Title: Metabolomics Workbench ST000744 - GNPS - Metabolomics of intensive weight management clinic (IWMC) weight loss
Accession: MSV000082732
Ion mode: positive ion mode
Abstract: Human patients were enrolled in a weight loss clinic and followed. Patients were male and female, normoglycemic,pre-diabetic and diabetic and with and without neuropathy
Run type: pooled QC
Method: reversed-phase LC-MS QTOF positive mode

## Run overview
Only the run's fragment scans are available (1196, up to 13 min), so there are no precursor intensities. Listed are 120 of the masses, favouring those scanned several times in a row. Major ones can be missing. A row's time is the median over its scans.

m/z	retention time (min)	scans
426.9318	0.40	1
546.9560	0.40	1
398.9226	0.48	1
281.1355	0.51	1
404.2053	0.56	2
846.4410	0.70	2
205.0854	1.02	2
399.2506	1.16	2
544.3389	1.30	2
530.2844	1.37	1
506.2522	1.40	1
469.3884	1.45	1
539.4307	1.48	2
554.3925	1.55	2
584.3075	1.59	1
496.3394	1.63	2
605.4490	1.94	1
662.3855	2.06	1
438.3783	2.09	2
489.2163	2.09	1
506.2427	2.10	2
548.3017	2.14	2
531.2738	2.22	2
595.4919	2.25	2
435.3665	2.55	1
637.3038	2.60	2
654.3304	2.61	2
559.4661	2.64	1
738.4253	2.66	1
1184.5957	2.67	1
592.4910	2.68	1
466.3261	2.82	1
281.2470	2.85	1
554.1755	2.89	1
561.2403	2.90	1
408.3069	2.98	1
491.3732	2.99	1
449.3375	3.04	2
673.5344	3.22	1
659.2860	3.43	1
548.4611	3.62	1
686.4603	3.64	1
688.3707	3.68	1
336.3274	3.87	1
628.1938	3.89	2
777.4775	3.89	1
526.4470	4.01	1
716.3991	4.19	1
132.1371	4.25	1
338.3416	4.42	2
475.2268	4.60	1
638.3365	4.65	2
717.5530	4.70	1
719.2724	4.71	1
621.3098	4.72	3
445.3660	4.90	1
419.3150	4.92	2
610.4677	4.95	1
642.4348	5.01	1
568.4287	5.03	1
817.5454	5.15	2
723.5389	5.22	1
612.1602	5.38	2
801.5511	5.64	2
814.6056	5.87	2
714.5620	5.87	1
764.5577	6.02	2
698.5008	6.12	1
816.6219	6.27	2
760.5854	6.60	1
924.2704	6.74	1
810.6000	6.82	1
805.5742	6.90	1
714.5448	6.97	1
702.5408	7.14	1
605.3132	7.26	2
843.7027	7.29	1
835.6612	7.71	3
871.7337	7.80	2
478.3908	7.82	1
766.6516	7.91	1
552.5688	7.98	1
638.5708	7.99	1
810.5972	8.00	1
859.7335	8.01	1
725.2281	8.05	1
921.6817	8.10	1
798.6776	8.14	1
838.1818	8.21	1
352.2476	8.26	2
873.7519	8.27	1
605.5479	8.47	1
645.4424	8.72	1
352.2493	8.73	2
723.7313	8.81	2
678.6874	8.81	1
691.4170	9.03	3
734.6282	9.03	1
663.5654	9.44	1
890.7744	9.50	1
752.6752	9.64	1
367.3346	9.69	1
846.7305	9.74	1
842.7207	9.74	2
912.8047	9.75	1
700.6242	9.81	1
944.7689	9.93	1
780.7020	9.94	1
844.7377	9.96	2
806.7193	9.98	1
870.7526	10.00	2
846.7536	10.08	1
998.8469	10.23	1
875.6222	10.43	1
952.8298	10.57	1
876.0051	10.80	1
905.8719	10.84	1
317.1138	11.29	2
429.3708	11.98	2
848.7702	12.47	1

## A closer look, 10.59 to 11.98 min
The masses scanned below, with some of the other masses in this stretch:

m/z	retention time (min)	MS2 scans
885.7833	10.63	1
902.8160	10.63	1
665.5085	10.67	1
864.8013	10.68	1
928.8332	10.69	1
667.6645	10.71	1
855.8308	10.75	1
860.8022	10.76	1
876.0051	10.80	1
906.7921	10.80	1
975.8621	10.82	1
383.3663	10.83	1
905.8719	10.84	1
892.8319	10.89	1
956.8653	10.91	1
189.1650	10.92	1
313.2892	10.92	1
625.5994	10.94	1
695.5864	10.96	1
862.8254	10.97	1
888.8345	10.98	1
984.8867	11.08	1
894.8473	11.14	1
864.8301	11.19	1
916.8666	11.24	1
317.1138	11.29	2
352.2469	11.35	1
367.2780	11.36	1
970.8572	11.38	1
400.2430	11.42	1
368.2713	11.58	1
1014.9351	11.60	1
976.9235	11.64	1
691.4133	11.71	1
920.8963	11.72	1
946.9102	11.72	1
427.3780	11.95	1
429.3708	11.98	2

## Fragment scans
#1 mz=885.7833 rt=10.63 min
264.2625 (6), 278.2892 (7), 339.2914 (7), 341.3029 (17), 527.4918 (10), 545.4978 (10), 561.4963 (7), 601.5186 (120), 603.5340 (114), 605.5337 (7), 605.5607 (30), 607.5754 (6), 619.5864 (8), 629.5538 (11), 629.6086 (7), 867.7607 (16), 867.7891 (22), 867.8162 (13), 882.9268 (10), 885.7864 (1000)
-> Tentative composition C57H105O6+. Another ion of the same compound would help confirm this. (p = 0.81).
Peaks: 339.2914 C21H39O3+; 341.3029 C21H41O3+; 601.5186 C39H69O4+; 603.5340 C39H71O4+; 629.5538 C41H73O4+; 629.6086 C39H81O5+; 885.7864 precursor

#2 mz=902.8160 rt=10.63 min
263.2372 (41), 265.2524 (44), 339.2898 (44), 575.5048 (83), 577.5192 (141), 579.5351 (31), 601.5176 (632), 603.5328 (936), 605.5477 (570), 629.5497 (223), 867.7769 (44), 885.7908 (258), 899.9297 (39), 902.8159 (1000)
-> [M+NH4]+ of TG 54:3, C57H104O6 (rule-based lipid annotation). Only the total of carbons and double bonds is known.
Peaks: 263.2372 C18H31O+; 265.2524 C18H33O+; 339.2898 C21H39O3+; 575.5048 C37H67O4+; 577.5192 C37H69O4+; 601.5176 C39H69O4+; 603.5328 C39H71O4+; 605.5477 C39H73O4+; 629.5497 C41H73O4+; 867.7769 C57H103O5+ loss of H2O + NH3; 885.7908 C57H105O6+ loss of NH3; 902.8159 precursor

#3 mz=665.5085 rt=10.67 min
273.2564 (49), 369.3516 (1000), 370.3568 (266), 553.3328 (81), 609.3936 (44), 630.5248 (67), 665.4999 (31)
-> Formula candidates: C38H69N2O7+ 0.14.

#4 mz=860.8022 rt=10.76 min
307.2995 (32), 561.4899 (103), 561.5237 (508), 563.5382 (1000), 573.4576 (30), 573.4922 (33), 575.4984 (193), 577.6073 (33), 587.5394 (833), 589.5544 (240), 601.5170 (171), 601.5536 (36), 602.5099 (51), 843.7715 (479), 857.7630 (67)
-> C55H106NO5+; most likely C55H102O5 as [M+NH4]+. No structure assigned. (p = 0.98). Class: Glycerolipids.
Peaks: 561.4899 C36H65O4+; 561.5237 C37H69O3+; 563.5382 C37H71O3+; 587.5394 C39H71O3+; 589.5544 C39H73O3+

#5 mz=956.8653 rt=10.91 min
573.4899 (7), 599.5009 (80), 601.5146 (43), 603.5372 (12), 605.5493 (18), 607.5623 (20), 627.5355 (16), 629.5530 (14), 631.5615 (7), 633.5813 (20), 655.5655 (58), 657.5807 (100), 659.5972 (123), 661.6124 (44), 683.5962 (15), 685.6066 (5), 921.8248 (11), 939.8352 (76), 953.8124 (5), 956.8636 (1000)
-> Level 3: TG 58:4 | C61H110O6 | [M+NH4]+.
Peaks: 573.4899 C37H65O4+; 599.5009 C39H67O4+; 603.5372 C39H71O4+; 605.5493 C39H73O4+; 607.5623 C39H75O4+; 627.5355 C41H71O4+; 629.5530 C41H73O4+; 633.5813 C41H77O4+; 655.5655 C43H75O4+; 657.5807 C43H77O4+; 659.5972 C43H79O4+; 661.6124 C43H81O4+; 683.5962 C45H79O4+; 921.8248 C61H109O5+ loss of H2O + NH3; 939.8352 C61H111O6+ loss of NH3; 956.8636 precursor

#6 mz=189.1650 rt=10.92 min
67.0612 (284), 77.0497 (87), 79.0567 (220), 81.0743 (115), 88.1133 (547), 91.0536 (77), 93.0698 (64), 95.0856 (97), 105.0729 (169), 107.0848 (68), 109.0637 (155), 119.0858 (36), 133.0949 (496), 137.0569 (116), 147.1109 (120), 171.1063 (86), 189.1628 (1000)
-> Fragments with one fitting formula: 119.0858 C9H11+, 95.0856 C7H11+, 93.0698 C7H9+, 91.0536 C7H7+.

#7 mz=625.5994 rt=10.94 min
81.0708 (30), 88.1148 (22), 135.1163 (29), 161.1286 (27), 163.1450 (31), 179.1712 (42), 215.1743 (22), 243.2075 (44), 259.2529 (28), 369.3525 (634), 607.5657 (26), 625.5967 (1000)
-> Formula candidates: C42H77N2O+ 0.17.

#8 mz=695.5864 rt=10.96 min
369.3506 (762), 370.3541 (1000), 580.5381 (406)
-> Formula C38H72F2N8O ([M+H]+), rings plus double bonds: 6. No structure assigned.
Peaks: 370.3541 C20H44N5O+

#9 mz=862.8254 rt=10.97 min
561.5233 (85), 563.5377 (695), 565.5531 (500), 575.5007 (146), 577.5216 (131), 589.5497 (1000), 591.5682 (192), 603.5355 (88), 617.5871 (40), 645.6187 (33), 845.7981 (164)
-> Ion formula C55H108NO5+; adduct and structure open. (p = 1.00). Class: Glycerolipids.
Peaks: 561.5233 C37H69O3+; 563.5377 C37H71O3+; 565.5531 C37H73O3+; 577.5216 C37H69O4+; 591.5682 C39H75O3+; 617.5871 C41H77O3+; 845.7981 C55H105O5+ loss of NH3

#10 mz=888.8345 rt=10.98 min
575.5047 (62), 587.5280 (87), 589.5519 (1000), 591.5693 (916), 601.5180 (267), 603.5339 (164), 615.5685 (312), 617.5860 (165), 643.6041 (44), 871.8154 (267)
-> Tentative composition C57H110NO5+.
Peaks: 575.5047 C37H67O4+; 589.5519 C39H73O3+; 591.5693 C39H75O3+; 603.5339 C39H71O4+; 615.5685 C41H75O3+; 617.5860 C41H77O3+; 643.6041 C43H79O3+; 871.8154 C57H107O5+ loss of NH3

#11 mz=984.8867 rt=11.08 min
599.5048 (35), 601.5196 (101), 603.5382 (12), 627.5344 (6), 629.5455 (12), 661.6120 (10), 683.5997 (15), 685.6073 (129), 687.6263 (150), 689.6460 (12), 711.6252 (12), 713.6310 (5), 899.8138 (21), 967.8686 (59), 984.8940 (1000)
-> C63H118NO6+; most likely C63H114O6 as [M+NH4]+. No structure assigned. (p = 0.98). Class: Glycerolipids.
Peaks: 599.5048 C39H67O4+; 601.5196 C39H69O4+; 603.5382 C39H71O4+; 627.5344 C41H71O4+; 661.6120 C43H81O4+; 683.5997 C45H79O4+; 687.6263 C45H83O4+; 689.6460 C45H85O4+; 711.6252 C47H83O4+; 967.8686 C63H115O6+ loss of NH3; 984.8940 precursor

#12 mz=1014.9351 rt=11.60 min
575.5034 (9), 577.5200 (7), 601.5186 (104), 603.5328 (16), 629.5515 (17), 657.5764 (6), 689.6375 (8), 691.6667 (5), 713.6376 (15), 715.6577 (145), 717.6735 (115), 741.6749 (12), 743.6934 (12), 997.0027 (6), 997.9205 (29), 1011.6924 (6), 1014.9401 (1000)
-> Level 3: TG 62:3 | C65H120O6 | [M+NH4]+. Sum composition; the individual chains are not resolved.
Peaks: 575.5034 C37H67O4+; 577.5200 C37H69O4+; 601.5186 C39H69O4+; 603.5328 C39H71O4+; 629.5515 C41H73O4+; 715.6577 C47H87O4+; 717.6735 C47H89O4+; 741.6749 C49H89O4+; 743.6934 C49H91O4+; 997.9205 C65H121O6+ loss of NH3; 1014.9401 precursor

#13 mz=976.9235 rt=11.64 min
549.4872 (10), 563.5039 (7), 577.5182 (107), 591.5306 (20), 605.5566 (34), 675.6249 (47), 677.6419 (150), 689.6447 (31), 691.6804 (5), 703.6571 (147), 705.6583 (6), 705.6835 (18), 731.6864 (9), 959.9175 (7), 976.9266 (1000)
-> Lipid: TG 59:1 (C62H118O6, [M+NH4]+).
Peaks: 549.4872 C35H65O4+; 563.5039 C36H67O4+; 577.5182 C37H69O4+; 591.5306 C38H71O4+; 675.6249 C44H83O4+; 677.6419 C44H85O4+; 689.6447 C45H85O4+; 703.6571 C46H87O4+; 731.6864 C48H91O4+; 976.9266 precursor

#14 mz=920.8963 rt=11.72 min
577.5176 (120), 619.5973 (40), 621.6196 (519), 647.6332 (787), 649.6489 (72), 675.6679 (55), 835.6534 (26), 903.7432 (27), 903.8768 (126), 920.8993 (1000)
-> Tentative composition C59H118NO5+.
Peaks: 621.6196 C41H81O3+; 647.6332 C43H83O3+; 649.6489 C43H85O3+; 675.6679 C45H87O3+; 903.8768 C59H115O5+ loss of NH3; 920.8993 precursor

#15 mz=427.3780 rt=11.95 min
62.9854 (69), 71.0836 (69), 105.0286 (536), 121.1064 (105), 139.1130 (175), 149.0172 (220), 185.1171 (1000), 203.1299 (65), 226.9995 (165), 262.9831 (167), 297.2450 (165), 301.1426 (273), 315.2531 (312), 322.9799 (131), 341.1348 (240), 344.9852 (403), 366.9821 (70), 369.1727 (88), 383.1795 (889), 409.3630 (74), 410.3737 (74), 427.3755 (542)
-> C26H51O4+; most likely C26H50O4 as [M+H]+. No structure assigned.

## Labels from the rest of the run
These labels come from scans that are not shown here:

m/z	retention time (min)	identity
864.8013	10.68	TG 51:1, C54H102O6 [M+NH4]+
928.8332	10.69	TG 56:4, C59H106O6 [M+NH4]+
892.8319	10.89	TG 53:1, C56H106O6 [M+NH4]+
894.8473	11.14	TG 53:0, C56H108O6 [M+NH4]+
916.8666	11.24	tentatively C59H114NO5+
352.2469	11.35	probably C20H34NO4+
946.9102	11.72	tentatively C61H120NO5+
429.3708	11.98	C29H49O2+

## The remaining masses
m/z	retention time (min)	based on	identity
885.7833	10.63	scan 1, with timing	probably [M+H]+ of the molecule that gives 902.8160 (TG 54:3)
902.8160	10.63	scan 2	TG 54:3, C57H104O6 [M+NH4]+
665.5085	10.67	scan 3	unknown
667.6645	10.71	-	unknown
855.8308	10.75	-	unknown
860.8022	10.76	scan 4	probably C55H102O5 [M+NH4]+
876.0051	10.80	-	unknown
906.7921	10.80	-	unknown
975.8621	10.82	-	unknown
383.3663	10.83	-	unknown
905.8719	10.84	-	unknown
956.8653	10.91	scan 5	TG 58:4, C61H110O6 [M+NH4]+
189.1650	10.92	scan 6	unknown
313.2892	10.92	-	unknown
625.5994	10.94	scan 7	unknown
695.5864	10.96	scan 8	probably C38H72F2N8O [M+H]+
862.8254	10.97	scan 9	C55H108NO5+
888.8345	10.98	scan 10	tentatively C57H110NO5+
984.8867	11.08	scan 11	probably C63H114O6 [M+NH4]+
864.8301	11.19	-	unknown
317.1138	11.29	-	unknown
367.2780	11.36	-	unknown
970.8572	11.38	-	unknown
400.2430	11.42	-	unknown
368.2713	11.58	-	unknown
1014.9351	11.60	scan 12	TG 62:3, C65H120O6 [M+NH4]+
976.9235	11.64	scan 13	TG 59:1, C62H118O6 [M+NH4]+
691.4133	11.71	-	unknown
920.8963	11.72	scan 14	tentatively C59H118NO5+
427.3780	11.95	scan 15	probably C26H50O4 [M+H]+

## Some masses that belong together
- At 10.63 min, 2 masses probably come from one molecule, TG 54:3 (C57H104O6): 902.8160 [M+NH4]+ and 885.7833 [M+H]+.